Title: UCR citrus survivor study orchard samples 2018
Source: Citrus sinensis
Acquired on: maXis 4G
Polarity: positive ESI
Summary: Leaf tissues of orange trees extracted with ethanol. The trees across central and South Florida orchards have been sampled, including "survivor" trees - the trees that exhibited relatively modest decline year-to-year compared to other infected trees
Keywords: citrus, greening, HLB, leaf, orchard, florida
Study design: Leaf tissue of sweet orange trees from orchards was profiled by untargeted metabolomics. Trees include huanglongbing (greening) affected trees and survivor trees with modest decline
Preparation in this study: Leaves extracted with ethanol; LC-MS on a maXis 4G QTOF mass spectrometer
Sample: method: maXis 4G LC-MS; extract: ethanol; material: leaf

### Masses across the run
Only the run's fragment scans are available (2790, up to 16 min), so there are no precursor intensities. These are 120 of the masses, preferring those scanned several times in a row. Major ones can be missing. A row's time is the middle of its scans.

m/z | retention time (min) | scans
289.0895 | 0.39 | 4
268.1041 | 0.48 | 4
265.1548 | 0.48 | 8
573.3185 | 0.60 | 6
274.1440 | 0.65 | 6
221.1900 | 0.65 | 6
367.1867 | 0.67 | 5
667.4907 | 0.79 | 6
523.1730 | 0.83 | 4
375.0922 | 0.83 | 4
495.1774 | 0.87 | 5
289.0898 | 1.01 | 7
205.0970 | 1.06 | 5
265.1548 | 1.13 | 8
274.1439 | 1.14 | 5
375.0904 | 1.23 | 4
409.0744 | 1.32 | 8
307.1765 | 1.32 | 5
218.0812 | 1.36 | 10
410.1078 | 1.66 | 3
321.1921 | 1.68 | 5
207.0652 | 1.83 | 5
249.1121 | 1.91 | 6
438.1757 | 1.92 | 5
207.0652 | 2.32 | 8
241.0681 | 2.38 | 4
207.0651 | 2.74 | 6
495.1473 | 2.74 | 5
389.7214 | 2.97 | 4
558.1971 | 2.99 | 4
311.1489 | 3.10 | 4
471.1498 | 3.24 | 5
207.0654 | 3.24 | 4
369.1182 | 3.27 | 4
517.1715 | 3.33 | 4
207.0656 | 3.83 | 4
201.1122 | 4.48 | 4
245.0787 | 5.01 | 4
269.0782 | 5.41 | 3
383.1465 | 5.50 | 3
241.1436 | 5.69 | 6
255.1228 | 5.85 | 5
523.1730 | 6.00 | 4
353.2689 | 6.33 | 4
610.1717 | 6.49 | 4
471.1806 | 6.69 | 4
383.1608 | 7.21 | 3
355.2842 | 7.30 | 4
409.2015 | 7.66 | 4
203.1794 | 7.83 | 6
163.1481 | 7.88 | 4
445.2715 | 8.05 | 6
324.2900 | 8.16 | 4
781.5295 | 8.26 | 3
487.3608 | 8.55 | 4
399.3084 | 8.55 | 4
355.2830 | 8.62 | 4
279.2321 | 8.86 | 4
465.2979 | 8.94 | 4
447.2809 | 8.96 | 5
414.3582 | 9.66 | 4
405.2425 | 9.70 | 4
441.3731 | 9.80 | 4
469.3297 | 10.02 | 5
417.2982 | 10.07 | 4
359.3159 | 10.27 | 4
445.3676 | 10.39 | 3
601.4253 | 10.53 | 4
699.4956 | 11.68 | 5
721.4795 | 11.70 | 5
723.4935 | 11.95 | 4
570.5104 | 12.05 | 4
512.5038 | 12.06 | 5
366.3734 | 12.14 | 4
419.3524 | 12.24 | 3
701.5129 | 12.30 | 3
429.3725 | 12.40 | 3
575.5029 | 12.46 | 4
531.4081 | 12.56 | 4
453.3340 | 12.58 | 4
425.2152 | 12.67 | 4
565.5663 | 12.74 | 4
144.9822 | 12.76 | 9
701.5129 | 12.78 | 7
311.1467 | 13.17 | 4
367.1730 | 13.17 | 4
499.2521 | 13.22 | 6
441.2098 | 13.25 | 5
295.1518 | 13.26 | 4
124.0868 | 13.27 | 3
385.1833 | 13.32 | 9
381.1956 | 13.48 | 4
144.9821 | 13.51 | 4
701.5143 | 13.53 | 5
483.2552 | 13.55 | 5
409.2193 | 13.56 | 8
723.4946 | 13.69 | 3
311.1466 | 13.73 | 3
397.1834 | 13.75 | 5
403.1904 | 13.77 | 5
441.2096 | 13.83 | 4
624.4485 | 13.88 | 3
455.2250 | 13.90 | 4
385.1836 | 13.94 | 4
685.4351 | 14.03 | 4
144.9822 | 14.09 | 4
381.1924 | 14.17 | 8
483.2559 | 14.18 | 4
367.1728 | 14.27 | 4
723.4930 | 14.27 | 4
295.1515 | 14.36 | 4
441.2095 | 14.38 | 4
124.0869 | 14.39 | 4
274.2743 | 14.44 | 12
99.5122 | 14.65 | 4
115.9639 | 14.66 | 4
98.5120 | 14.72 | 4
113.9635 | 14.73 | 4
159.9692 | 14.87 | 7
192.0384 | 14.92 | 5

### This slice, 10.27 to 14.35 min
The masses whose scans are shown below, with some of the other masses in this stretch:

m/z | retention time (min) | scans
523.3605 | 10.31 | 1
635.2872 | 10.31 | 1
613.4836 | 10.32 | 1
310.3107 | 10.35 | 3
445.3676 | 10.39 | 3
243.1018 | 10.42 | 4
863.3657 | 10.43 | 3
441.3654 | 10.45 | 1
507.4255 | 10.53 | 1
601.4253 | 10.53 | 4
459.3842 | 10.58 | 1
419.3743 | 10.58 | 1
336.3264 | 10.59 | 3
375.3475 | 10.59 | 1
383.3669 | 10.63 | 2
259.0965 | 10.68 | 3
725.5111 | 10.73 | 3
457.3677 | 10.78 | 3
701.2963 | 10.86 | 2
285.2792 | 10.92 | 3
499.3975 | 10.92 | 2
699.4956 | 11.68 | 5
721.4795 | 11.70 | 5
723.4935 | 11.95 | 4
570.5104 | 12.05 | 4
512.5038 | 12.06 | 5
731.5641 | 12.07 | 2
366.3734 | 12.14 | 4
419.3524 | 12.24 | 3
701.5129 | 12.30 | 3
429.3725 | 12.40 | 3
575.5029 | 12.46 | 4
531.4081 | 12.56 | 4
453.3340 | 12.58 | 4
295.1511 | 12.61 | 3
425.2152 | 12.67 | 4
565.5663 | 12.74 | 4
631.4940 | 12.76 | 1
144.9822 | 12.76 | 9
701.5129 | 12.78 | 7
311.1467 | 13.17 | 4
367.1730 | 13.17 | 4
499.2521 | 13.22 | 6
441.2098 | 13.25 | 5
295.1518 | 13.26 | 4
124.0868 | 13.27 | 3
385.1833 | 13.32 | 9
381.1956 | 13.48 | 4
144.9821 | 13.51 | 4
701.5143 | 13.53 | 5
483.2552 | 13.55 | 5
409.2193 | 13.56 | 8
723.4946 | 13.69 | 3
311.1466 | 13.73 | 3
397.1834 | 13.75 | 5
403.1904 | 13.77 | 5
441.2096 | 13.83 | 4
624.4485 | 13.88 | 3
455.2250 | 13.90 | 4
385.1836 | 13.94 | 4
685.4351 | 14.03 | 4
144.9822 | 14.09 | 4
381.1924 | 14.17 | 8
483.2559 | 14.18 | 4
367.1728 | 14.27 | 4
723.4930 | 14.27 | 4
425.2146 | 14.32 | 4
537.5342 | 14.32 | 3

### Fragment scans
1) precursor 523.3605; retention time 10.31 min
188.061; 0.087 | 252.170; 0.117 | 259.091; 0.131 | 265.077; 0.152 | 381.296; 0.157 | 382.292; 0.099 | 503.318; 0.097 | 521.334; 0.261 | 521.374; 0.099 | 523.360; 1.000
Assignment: Not annotated.

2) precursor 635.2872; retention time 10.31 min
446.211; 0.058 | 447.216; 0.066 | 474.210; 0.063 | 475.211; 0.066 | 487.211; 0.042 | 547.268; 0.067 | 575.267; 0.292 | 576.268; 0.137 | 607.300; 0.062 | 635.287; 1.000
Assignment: Ion formula C37H39N4O6+; adduct and structure open. A better scan would help confirm this.

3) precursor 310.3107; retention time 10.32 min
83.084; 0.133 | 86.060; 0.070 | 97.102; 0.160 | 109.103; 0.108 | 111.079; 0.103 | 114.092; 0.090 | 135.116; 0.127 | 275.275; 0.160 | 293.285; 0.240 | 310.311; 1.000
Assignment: Ion formula C20H40NO+; adduct and structure open.

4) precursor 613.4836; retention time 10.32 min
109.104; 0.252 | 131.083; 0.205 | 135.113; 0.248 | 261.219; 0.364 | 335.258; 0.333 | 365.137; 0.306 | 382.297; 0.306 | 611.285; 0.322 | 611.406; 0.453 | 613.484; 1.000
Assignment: Ion formula C39H65O5+; adduct and structure open. A better scan would help confirm this. Much of the strong signal is not assigned to this ion.

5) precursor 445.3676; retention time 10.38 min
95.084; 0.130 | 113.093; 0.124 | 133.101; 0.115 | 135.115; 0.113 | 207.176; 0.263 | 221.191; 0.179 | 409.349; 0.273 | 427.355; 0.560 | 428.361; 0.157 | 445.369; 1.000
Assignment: Ion formula C29H49O3+; adduct and structure open.

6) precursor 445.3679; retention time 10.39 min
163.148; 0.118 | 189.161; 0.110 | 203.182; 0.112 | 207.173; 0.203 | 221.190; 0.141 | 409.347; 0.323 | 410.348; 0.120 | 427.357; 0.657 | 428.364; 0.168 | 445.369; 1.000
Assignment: Ion formula C29H49O3+; adduct and structure open. Confidence 0.98.
Fragment ions:
  445.369: C29H49O3+ (precursor)
  428.364: C29H48O2+•
  427.357: C29H47O2+
  221.190: C15H25O+
  163.148: C12H19+

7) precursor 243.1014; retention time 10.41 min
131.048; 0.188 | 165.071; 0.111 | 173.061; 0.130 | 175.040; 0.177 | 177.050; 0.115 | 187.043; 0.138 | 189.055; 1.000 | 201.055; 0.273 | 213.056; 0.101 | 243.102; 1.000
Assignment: Ion formula C15H15O3+; adduct and structure open. A better scan would help confirm this. Confidence 0.97.
Chance of each structure:
  Auraptenol, C=C(C)C(O)Cc1c(OC)ccc2ccc(=O)oc12 as [M+H-H2O]+, p=0.18
  Meranzin, COc1ccc2ccc(=O)oc2c1CC(O)C(C)(C)O as [M+H-2H2O]+, p=0.06
  something else, p=0.76
Fragment ions:
  243.102: C15H15O3+ (precursor)
  201.055: C12H9O3+
  189.055: C11H9O3+
  131.048: C9H7O+

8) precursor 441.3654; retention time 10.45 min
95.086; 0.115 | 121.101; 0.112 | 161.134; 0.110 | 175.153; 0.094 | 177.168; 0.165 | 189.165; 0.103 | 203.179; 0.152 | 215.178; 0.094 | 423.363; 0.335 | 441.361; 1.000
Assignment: Small ions: 121.101 C9H13+.

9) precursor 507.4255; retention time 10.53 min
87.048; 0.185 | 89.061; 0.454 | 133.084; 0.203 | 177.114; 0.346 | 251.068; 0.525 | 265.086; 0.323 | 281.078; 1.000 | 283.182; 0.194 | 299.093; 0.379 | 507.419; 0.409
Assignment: Best ion formula, uncertain: C28H59O7+. Much of the strong signal is not assigned to this ion.

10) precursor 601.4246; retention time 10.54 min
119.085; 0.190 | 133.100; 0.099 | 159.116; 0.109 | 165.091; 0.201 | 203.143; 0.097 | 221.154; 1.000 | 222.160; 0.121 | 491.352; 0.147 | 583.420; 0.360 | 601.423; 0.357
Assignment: Ion formula C40H57O4+; adduct and structure open. A better scan would help confirm this. Confidence 0.94.
Fragment ions:
  601.423: C40H57O4+ (precursor)
  491.352: C33H47O3+
  221.154: C14H21O2+
  203.143: C14H19O+
  165.091: C10H13O2+
  159.116: C12H15+
  119.085: C9H11+

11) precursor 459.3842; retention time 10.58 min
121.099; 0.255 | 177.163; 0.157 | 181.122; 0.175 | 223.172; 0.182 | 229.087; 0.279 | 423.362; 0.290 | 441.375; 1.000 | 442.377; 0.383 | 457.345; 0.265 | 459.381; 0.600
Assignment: Ion formula C30H51O3+; adduct and structure open. A better scan would help confirm this.

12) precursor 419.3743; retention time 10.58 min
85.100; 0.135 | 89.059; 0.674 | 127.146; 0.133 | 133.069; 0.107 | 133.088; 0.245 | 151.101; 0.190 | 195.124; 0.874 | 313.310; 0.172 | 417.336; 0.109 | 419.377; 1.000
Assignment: No confident match or formula.

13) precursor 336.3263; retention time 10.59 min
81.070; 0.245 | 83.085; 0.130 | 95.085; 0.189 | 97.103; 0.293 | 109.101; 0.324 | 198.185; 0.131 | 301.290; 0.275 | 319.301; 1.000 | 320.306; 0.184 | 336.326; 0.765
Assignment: Ion formula C22H42NO+; adduct and structure open. A better scan would help confirm this.

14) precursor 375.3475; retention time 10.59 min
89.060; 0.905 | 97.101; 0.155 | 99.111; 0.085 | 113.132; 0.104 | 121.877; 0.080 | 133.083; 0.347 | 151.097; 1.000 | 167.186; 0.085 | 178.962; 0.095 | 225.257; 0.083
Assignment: Best ion formula, uncertain: C22H47O4+. Confidence 0.59.
Fragment ions:
  225.257: C16H33+
  151.097: C6H15O4+
  113.132: C8H17+
  97.101: C7H13+

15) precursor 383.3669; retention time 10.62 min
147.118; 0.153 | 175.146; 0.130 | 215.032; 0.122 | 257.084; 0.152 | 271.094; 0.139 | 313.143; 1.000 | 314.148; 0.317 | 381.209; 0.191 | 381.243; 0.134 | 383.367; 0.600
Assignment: Unknown.

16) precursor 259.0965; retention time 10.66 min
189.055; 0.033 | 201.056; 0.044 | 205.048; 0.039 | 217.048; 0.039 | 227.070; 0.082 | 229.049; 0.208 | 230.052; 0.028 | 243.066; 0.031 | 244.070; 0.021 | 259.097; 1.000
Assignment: Likely formula C15H14O4 ([M+H]+, ion C15H15O4+). Confidence 0.91.
Chance of each structure for C15H14O4 [M+H]+:
  Xanthoxyletin, COc1c2c(cc3oc(=O)ccc13)OC(C)(C)C=C2, p=0.24
  5-Methoxyseselin, COc1cc2c(c3oc(=O)ccc13)C=CC(C)(C)O2, p=0.07
  something else, p=0.69
Fragment ions:
  259.097: C15H15O4+ (precursor)
  243.066: C14H11O4+
  229.049: C13H9O4+
  227.070: C14H11O3+
  217.048: C12H9O4+
  189.055: C11H9O3+

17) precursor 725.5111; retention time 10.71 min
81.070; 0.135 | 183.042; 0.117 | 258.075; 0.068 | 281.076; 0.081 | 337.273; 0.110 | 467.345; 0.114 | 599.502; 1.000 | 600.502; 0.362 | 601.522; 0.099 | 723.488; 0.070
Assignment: Likely formula C41H73O8P ([M+H]+, ion C41H74O8P+). Confidence 0.96. Class: Glycerophospholipids.
Fragment ions:
  599.502: C39H67O4+
  337.273: C21H37O3+
  183.042: C5H12O5P+
  81.070: C6H9+

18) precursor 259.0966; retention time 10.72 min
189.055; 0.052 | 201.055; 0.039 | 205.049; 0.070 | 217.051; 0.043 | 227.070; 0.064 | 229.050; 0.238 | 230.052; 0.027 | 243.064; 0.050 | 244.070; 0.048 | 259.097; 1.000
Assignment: Likely formula C15H14O4 ([M+H]+, ion C15H15O4+). Confidence 0.90. Class: Coumarins and derivatives.
Chance of each structure for C15H14O4 [M+H]+:
  Xanthoxyletin, COc1c2c(cc3oc(=O)ccc13)OC(C)(C)C=C2, p=0.24
  5-Methoxyseselin, COc1cc2c(c3oc(=O)ccc13)C=CC(C)(C)O2, p=0.07
  something else, p=0.69
Fragment ions:
  259.097: C15H15O4+ (precursor)
  243.064: C14H11O4+
  229.050: C13H9O4+
  227.070: C14H11O3+
  205.049: C11H9O4+
  201.055: C12H9O3+
  189.055: C11H9O3+

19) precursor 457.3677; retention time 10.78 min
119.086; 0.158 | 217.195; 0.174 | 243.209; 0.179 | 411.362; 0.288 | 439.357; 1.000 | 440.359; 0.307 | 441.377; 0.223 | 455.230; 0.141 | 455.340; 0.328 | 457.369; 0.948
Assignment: Ion formula C30H49O3+; adduct and structure open. Confidence 1.00.
Chance of each structure for C30H48O3 [M+H]+:
  Bryonolic acid, CC1(C(=O)O)CCC2(C)CCC3(C)C4=C(CCC3(C)C2C1)C1(C)CCC(O)C(C)(C)C1CC4, p=0.14
  Isomangiferolic acid, CC(=CCCC(C)C1CCC2(C)C3CCC4C(C)(C)C(O)CCC45CC35CCC12C)C(=O)O, p=0.07
  Ganoderique acid Z, CC(=CCCC(C)C1CCC2(C)C3=C(CCC12C)C1(C)CCC(O)C(C)(C)C1CC3)C(=O)O, p=0.07
  something else, p=0.72
Fragment ions:
  457.369: C30H49O3+ (precursor)
  439.357: C30H47O2+
  411.362: C29H47O+
  217.195: C16H25+
  119.086: C9H11+

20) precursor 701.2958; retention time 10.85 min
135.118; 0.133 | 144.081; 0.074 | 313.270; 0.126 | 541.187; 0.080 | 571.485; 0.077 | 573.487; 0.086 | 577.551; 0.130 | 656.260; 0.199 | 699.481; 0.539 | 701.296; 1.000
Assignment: Small ions: 144.081 C10H10N+.

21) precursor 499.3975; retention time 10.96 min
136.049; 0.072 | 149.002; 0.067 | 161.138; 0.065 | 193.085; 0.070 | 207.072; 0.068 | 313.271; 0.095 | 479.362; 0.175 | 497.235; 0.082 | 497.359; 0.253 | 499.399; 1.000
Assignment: No confident match or formula.

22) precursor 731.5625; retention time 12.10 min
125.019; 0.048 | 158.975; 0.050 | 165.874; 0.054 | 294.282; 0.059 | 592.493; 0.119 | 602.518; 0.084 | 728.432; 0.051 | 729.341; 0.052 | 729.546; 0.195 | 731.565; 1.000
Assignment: No confident match or formula.

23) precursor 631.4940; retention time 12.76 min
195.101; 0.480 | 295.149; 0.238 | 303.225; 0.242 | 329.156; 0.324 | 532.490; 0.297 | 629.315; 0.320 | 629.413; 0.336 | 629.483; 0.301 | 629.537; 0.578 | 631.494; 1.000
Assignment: Best ion formula, uncertain: C39H67O6+. A better scan would help confirm this. Much of the strong signal is not assigned to this ion.

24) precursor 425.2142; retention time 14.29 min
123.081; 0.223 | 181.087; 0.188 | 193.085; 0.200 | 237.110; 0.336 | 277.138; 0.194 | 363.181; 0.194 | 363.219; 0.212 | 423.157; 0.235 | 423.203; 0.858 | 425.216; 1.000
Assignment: Best ion formula, uncertain: C20H34NaO8+. This spectrum alone may not be enough to confirm it.

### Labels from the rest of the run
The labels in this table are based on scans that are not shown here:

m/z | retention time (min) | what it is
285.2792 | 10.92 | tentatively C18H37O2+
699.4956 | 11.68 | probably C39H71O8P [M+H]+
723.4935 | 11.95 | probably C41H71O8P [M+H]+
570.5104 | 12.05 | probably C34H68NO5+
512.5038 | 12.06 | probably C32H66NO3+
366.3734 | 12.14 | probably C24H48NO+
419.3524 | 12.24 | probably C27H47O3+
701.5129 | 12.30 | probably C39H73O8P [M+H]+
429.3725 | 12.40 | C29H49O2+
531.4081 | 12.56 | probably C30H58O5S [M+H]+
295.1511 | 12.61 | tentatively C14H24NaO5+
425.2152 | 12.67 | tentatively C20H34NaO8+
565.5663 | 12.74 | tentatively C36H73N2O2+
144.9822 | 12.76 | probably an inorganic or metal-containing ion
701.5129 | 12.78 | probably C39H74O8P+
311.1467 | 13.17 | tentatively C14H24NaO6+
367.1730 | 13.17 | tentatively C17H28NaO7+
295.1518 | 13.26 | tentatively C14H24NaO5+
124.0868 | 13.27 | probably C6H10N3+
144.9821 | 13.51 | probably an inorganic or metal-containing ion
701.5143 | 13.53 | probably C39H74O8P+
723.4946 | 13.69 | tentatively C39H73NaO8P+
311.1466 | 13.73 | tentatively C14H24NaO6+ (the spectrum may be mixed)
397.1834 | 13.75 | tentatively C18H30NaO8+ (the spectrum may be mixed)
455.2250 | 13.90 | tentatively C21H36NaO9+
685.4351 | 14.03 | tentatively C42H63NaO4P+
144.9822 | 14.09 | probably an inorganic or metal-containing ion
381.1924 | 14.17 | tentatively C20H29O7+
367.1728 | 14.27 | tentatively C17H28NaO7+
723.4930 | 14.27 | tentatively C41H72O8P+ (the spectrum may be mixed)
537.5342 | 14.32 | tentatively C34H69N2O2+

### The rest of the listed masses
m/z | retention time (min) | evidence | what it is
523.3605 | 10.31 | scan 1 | unknown
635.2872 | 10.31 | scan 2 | probably C37H39N4O6+
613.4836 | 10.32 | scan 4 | probably C39H65O5+ (the spectrum may be mixed)
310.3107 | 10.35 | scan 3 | probably C20H40NO+
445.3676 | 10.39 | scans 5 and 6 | probably C29H49O3+
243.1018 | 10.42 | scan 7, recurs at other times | probably C15H15O3+ (perhaps background, or a peak's tail)
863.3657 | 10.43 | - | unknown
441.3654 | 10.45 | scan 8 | unknown
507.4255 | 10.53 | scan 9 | tentatively C28H59O7+ (the spectrum may be mixed)
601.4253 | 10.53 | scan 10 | probably C40H57O4+
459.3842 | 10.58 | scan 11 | probably C30H51O3+
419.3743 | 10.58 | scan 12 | unknown
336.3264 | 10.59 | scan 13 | probably C22H42NO+
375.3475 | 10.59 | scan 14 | tentatively C22H47O4+
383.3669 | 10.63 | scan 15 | unknown
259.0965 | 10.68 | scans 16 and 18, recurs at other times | probably C15H14O4 [M+H]+ (perhaps background, or a peak's tail)
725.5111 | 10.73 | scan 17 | probably C41H73O8P [M+H]+
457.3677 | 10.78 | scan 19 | C30H49O3+
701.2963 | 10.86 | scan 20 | unknown
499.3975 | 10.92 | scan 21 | unknown
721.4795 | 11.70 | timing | probably [M+Na]+ of the molecule that gives 699.4956 (C39H71O8P)
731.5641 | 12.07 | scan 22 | unknown
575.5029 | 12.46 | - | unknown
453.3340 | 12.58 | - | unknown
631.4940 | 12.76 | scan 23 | tentatively C39H67O6+ (the spectrum may be mixed)
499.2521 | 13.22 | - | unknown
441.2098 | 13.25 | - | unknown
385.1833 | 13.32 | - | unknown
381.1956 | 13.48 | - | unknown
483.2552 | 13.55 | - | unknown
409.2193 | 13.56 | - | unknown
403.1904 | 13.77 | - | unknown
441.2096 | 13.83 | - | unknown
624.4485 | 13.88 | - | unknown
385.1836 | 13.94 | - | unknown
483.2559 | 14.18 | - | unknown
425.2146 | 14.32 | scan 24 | tentatively C20H34NaO8+

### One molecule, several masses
- At 11.68 min, 2 masses probably come from one molecule, C39H71O8P: 699.4956 [M+H]+ and 721.4795 [M+Na]+.